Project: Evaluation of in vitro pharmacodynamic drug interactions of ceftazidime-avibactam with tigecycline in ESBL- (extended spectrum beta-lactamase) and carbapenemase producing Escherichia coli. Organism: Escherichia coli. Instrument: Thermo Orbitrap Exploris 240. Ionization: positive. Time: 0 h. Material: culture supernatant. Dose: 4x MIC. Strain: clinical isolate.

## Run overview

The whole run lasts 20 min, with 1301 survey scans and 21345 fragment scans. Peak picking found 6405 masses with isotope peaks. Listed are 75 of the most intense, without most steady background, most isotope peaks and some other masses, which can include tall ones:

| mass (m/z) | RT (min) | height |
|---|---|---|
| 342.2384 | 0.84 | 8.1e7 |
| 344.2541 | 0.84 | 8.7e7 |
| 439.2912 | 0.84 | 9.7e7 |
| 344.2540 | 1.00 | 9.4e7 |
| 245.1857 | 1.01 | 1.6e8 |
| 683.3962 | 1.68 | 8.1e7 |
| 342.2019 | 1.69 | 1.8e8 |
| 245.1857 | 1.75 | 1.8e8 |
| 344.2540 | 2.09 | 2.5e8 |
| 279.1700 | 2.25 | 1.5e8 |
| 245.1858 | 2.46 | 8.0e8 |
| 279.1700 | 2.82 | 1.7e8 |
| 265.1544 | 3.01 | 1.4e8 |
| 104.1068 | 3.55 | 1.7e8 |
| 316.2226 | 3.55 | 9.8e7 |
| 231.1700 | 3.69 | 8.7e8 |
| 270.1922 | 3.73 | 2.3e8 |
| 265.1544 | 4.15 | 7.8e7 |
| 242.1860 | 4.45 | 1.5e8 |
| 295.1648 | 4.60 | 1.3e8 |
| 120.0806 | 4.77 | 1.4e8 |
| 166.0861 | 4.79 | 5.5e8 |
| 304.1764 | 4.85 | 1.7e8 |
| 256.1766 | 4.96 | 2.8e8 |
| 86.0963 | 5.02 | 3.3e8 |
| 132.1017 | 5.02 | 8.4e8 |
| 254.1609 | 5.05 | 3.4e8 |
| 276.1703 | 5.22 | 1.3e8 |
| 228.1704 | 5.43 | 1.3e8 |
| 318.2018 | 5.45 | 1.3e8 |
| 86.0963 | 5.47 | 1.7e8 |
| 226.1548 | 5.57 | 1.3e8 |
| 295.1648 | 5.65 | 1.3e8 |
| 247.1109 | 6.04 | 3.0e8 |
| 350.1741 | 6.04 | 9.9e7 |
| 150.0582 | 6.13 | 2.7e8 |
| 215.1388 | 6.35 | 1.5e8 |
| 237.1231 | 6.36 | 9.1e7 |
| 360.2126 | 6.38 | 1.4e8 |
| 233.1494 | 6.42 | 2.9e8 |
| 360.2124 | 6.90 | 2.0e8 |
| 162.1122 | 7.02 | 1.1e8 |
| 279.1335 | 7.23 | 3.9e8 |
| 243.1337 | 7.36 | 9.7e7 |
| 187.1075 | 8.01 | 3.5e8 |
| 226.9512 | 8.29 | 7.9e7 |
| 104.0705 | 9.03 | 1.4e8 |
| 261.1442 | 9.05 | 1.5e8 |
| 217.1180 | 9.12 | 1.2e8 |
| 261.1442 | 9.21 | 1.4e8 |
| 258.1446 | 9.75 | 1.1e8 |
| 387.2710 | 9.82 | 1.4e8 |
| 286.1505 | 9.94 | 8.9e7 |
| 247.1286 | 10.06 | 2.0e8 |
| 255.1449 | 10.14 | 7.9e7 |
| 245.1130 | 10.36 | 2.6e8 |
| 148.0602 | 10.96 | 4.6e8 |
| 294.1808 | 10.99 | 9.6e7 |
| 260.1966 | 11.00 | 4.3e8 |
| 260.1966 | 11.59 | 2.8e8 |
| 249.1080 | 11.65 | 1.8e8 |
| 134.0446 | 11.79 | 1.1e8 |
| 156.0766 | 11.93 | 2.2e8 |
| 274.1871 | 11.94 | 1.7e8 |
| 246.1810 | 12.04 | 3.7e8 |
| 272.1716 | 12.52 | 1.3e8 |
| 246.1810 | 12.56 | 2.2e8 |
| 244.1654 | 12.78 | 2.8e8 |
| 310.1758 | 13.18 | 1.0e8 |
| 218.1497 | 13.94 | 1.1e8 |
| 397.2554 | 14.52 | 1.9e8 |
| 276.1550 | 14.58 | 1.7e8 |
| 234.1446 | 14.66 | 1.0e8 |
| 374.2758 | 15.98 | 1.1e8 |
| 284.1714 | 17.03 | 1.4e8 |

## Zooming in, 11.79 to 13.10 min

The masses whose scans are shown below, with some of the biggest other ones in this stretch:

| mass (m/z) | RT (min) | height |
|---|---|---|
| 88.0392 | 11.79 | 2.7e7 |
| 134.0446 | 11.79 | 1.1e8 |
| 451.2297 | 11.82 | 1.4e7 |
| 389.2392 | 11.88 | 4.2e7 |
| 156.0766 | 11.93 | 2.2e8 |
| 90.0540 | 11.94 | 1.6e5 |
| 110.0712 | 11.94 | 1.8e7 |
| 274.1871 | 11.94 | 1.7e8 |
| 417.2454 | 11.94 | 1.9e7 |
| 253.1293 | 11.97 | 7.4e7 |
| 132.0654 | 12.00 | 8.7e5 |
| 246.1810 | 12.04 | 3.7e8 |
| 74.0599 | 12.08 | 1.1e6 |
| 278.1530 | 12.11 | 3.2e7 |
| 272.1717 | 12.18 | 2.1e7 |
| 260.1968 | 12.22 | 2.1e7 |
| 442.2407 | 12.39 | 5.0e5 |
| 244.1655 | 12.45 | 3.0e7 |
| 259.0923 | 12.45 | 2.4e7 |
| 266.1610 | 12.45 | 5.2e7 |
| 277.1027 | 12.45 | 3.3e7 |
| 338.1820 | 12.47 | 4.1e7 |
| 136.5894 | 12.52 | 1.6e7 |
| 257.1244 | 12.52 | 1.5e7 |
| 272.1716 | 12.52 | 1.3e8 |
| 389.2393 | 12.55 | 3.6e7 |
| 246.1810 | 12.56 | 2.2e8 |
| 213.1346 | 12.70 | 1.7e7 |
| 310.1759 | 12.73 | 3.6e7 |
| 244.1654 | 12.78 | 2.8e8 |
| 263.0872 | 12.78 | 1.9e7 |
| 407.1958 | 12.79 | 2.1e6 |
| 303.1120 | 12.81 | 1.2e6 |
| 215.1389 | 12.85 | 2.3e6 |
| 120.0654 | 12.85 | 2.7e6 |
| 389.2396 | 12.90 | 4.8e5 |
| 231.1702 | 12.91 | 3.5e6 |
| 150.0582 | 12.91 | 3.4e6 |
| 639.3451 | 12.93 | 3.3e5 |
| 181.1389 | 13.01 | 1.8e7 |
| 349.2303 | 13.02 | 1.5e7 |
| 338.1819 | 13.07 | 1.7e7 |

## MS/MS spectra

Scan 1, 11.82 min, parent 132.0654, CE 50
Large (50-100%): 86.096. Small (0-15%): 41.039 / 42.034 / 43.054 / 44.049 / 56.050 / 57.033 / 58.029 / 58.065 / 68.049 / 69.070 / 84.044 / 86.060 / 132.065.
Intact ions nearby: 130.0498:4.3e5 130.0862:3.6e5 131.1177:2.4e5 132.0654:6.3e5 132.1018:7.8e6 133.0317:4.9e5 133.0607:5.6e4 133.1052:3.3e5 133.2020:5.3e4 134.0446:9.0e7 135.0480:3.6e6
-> The ion is C5H10NO3+. Some main peaks are unassigned, so the spectrum may be mixed. The spectrum may be mixed.

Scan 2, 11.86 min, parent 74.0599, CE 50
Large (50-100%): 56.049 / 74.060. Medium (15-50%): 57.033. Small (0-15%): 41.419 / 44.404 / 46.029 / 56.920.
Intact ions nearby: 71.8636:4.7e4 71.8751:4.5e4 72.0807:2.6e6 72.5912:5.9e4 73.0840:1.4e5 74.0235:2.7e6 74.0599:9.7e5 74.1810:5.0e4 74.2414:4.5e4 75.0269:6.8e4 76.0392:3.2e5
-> The ion is C3H8NO+. Possibly formed in the source. Confidence 1.00. The spectrum may be mixed.
Annotated peaks: m/z 56.049 C3H6N+; m/z 57.033 C3H5O+; m/z 74.060 precursor

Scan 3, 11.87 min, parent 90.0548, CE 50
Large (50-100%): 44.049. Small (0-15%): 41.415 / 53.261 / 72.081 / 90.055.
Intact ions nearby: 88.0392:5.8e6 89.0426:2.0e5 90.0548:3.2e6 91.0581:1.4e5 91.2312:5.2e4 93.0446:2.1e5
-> Tentatively Alanine, CC(N)C(=O)O (C3H7NO2, [M+H]+). Confidence 0.51. Class: Carboxylic acids and derivatives.
Ranked candidates for C3H7NO2 [M+H]+: Alanine, CC(N)C(=O)O (0.51); Sarcosine, CNCC(=O)O (0.13); something else (0.36)
Annotated peaks: m/z 44.049 C2H6N+; m/z 90.055 precursor

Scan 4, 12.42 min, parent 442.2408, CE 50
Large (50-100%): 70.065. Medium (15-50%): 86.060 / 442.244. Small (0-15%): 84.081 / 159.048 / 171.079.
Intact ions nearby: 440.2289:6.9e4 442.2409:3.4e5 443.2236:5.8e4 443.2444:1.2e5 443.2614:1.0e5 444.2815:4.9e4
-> Likely formula C18H31N7O6 ([M+H]+, ion C18H32N7O6+). Confidence 0.93. Class: Polypeptides. This scan alone may not settle the call.
Annotated peaks: m/z 70.065 C4H8N+; m/z 84.081 C5H10N+; m/z 86.060 C4H8NO+; m/z 171.079 C10H9N3+•; m/z 442.244 precursor

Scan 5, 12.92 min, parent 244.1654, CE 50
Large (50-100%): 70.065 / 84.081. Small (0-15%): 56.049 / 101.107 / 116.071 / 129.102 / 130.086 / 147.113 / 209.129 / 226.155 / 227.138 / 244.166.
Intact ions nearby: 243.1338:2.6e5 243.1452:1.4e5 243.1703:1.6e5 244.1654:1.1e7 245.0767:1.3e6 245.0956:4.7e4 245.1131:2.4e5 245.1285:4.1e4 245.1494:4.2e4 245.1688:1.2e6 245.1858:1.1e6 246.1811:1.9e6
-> [M+H]+ of C11H21N3O3; a weak lead is Lysylproline, NCCCCC(N)C(=O)N1CCCC1C(=O)O or something close to it. Confidence 0.50. Class: Carboxylic acids and derivatives.
Ranked candidates for C11H21N3O3 [M+H]+: Lysylproline, NCCCCC(N)C(=O)N1CCCC1C(=O)O (0.17); prolyllysine, NCCCCC(NC(=O)C1CCCN1)C(=O)O (0.14); something else (0.69)
Annotated peaks: m/z 70.065 C4H8N+; m/z 84.081 C5H10N+; m/z 129.102 C6H13N2O+; m/z 130.086 C6H12NO2+; m/z 147.113 C6H15N2O2+; m/z 244.166 precursor

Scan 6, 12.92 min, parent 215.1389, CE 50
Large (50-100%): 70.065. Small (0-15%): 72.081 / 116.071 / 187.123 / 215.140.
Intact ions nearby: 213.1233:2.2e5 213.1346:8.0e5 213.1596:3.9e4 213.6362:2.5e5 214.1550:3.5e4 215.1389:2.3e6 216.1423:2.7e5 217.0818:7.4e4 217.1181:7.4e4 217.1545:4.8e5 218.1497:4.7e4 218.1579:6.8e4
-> Likely H-Pro-Val-OH, CC(C)C(NC(=O)C1CCCN1)C(=O)O or a close isomer (C10H18N2O3, [M+H]+). Confidence 0.78. Class: Carboxylic acids and derivatives.
Annotated peaks: m/z 70.065 C4H8N+; m/z 215.140 precursor

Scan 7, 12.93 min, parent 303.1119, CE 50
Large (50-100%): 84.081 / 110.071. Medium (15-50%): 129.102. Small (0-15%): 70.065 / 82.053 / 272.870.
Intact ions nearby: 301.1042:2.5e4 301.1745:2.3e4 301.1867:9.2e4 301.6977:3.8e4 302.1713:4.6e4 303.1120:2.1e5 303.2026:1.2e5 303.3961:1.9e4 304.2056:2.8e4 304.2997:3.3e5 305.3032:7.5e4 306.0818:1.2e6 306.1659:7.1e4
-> Likely formula C11H18N4O4S ([M+H]+, ion C11H19N4O4S+). Confidence 0.86. Class: Carboxylic acids and derivatives.
Ranked candidates for C11H18N4O4S [M+H]+: O=C(O)C(Cc1cnc[nH]1)NS(=O)(=O)N1CCCCC1 (0.23); something else (0.77)
Annotated peaks: m/z 70.065 C4H8N+; m/z 84.081 C5H10N+; m/z 110.071 C5H8N3+; m/z 129.102 C6H13N2O+

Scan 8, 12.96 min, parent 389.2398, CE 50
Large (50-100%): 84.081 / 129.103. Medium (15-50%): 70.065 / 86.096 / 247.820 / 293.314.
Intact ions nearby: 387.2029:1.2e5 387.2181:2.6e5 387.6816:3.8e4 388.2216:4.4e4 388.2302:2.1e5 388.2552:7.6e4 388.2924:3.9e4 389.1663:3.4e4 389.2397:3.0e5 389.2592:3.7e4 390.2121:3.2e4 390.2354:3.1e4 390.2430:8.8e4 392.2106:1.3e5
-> [M+H]+ of C17H32N4O6; a weak lead is Lys-Ile-Glu, CCC(C)C(NC(=O)C(N)CCCCN)C(=O)NC(CCC(=O)O)C(=O)O or something close to it. Confidence 0.51. Class: Polypeptides.
Ranked candidates for C17H32N4O6 [M+H]+: Lys-Ile-Glu, CCC(C)C(NC(=O)C(N)CCCCN)C(=O)NC(CCC(=O)O)C(=O)O (0.30); Lys-Leu-Glu, CC(C)CC(NC(=O)C(N)CCCCN)C(=O)NC(CCC(=O)O)C(=O)O (0.11); something else (0.59)
Annotated peaks: m/z 70.065 C4H8N+; m/z 84.081 C5H10N+; m/z 86.096 C5H12N+; m/z 129.103 C6H13N2O+

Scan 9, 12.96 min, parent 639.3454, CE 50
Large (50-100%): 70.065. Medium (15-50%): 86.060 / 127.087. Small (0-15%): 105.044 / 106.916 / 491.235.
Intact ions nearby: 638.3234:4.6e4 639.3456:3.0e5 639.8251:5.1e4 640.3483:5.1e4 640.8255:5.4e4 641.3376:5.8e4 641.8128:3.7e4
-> Low-mass fragments fit 127.087 C6H11N2O+, 105.044 C6H5N2+, 86.060 C4H8NO+, 70.065 C4H8N+. Possible markers: 70.065 (proline immonium). Candidate ion formulas, none certain: C27H51N4O13+, score 0.25. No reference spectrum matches.

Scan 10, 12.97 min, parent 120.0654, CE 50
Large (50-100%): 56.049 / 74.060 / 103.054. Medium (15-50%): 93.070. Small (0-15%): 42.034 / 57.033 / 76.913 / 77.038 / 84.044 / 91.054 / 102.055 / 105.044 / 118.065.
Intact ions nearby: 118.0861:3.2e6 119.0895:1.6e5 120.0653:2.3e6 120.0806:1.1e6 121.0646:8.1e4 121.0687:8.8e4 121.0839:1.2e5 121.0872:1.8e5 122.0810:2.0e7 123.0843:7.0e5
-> The ion is C4H10NO3+.

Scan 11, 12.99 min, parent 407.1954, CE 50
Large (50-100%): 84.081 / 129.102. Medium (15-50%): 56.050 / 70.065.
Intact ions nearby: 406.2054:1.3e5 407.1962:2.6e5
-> [M+H]+ of C16H30N4O6S; a weak lead is Lys-Glu-Met, CSCCC(NC(=O)C(CCC(=O)O)NC(=O)C(N)CCCCN)C(=O)O or something close to it. Confidence 0.62. Class: Polypeptides.
Annotated peaks: m/z 56.050 C3H6N+; m/z 70.065 C4H8N+; m/z 84.081 C5H10N+; m/z 129.102 C6H13N2O+

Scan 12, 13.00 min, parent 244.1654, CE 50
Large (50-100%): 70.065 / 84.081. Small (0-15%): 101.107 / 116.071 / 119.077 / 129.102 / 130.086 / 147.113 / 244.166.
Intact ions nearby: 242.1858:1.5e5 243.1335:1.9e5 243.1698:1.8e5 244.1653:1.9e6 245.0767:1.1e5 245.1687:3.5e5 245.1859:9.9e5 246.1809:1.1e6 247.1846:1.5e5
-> [M+H]+ of C11H21N3O3; a weak lead is Lysylproline, NCCCCC(N)C(=O)N1CCCC1C(=O)O or something close to it. Confidence 0.50. Class: Carboxylic acids and derivatives.
Ranked candidates for C11H21N3O3 [M+H]+: Lysylproline, NCCCCC(N)C(=O)N1CCCC1C(=O)O (0.17); prolyllysine, NCCCCC(NC(=O)C1CCCN1)C(=O)O (0.14); something else (0.69)
Annotated peaks: m/z 70.065 C4H8N+; m/z 84.081 C5H10N+; m/z 101.107 C5H13N2+; m/z 116.071 C5H10NO2+; m/z 129.102 C6H13N2O+; m/z 130.086 C6H12NO2+; m/z 147.113 C6H15N2O2+; m/z 244.166 precursor

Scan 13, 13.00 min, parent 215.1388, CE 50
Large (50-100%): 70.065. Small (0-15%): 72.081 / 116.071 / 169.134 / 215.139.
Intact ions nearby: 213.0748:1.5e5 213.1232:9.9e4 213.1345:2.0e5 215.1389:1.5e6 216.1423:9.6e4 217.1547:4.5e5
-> Likely H-Pro-Val-OH, CC(C)C(NC(=O)C1CCCN1)C(=O)O or a close isomer (C10H18N2O3, [M+H]+). Confidence 0.78. Class: Carboxylic acids and derivatives.
Annotated peaks: m/z 70.065 C4H8N+; m/z 215.139 precursor

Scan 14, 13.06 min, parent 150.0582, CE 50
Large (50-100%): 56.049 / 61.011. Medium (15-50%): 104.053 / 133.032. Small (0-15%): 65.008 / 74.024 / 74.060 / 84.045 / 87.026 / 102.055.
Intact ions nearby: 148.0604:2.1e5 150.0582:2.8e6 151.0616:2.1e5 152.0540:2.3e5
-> [M+H]+ of Methionine (C5H11NO2S); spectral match. CSCCC(N)C(=O)O A positional isomer or stereoisomer could give the same spectrum. Class: Organic acids and derivatives / Carboxylic acids and derivatives.
Annotated peaks: m/z 56.049 C3H6N+; m/z 61.011 C2H5S+; m/z 74.024 C2H4NO2+; m/z 74.060 C3H8NO+; m/z 84.045 C4H6NO+; m/z 87.026 C4H7S+; m/z 102.055 C4H8NO2+; m/z 104.053 C4H10NS+; m/z 133.032 C5H9O2S+

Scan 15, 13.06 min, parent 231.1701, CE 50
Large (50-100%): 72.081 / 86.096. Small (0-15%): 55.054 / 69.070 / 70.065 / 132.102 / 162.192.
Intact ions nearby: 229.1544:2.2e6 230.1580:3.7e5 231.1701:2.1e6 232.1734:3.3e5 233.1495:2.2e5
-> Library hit: ValylIsoleucine; C11H22N2O3; [M+H]+; CCC(C)C(NC(=O)C(N)C(C)C)C(=O)O. A positional isomer or stereoisomer could give the same spectrum. (Organic acids and derivatives / Carboxylic acids and derivatives).
Annotated peaks: m/z 55.054 C4H7+; m/z 70.065 C4H8N+; m/z 72.081 C4H10N+; m/z 86.096 C5H12N+; m/z 132.102 C6H14NO2+

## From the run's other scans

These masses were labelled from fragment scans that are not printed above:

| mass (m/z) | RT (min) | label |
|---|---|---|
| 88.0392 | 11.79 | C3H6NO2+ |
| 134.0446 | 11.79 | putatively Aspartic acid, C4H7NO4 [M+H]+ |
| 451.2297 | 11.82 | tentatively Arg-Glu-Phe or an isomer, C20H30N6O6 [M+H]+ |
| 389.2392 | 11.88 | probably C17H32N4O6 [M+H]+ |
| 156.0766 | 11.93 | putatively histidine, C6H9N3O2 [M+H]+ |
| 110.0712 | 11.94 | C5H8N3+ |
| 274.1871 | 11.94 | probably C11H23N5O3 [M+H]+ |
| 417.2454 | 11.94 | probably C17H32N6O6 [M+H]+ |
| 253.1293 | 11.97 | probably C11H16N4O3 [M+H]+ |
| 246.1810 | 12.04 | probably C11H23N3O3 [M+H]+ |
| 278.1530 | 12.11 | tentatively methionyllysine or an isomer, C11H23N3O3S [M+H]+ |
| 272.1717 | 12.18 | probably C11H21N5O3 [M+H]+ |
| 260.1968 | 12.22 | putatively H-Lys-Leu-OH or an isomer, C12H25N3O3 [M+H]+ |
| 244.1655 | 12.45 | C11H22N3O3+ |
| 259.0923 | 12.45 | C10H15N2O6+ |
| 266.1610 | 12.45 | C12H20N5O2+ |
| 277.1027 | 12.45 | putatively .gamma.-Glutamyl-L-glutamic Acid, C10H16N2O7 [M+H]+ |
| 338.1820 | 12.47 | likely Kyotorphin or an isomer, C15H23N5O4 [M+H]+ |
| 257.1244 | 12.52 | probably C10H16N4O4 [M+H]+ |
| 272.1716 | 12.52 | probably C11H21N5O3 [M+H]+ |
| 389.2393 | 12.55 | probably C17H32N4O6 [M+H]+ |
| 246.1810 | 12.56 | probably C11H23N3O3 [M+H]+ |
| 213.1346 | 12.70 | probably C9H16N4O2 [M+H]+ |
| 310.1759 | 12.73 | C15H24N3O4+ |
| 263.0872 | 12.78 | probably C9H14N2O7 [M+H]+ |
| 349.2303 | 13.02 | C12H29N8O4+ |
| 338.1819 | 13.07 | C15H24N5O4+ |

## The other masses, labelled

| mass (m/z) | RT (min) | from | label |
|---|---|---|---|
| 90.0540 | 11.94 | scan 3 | tentatively Alanine, C3H7NO2 [M+H]+ |
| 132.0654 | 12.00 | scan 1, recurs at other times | probably C5H10NO3+ (the spectrum may be mixed) (perhaps background, or a peak's tail) |
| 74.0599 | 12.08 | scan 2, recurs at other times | C3H8NO+ (the spectrum may be mixed) (perhaps background, or a peak's tail) |
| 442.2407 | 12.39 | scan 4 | probably C18H31N7O6 [M+H]+ |
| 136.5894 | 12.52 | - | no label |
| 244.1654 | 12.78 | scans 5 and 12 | tentatively Lysylproline or an isomer, C11H21N3O3 [M+H]+ |
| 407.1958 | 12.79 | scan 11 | tentatively Lys-Glu-Met or an isomer, C16H30N4O6S [M+H]+ |
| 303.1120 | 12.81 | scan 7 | probably C11H18N4O4S [M+H]+ |
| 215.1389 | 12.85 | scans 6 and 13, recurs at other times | likely H-Pro-Val-OH or an isomer, C10H18N2O3 [M+H]+ (perhaps background, or a peak's tail) |
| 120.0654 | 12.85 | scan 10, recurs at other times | probably C4H10NO3+ (perhaps background, or a peak's tail) |
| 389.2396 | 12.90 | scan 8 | tentatively Lys-Ile-Glu or an isomer, C17H32N4O6 [M+H]+ |
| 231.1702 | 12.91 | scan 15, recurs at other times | putatively ValylIsoleucine or an isomer, C11H22N2O3 [M+H]+ (perhaps background, or a peak's tail) |
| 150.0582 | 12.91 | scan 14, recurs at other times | putatively Methionine, C5H11NO2S [M+H]+ (perhaps background, or a peak's tail) |
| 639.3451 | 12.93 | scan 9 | no label |
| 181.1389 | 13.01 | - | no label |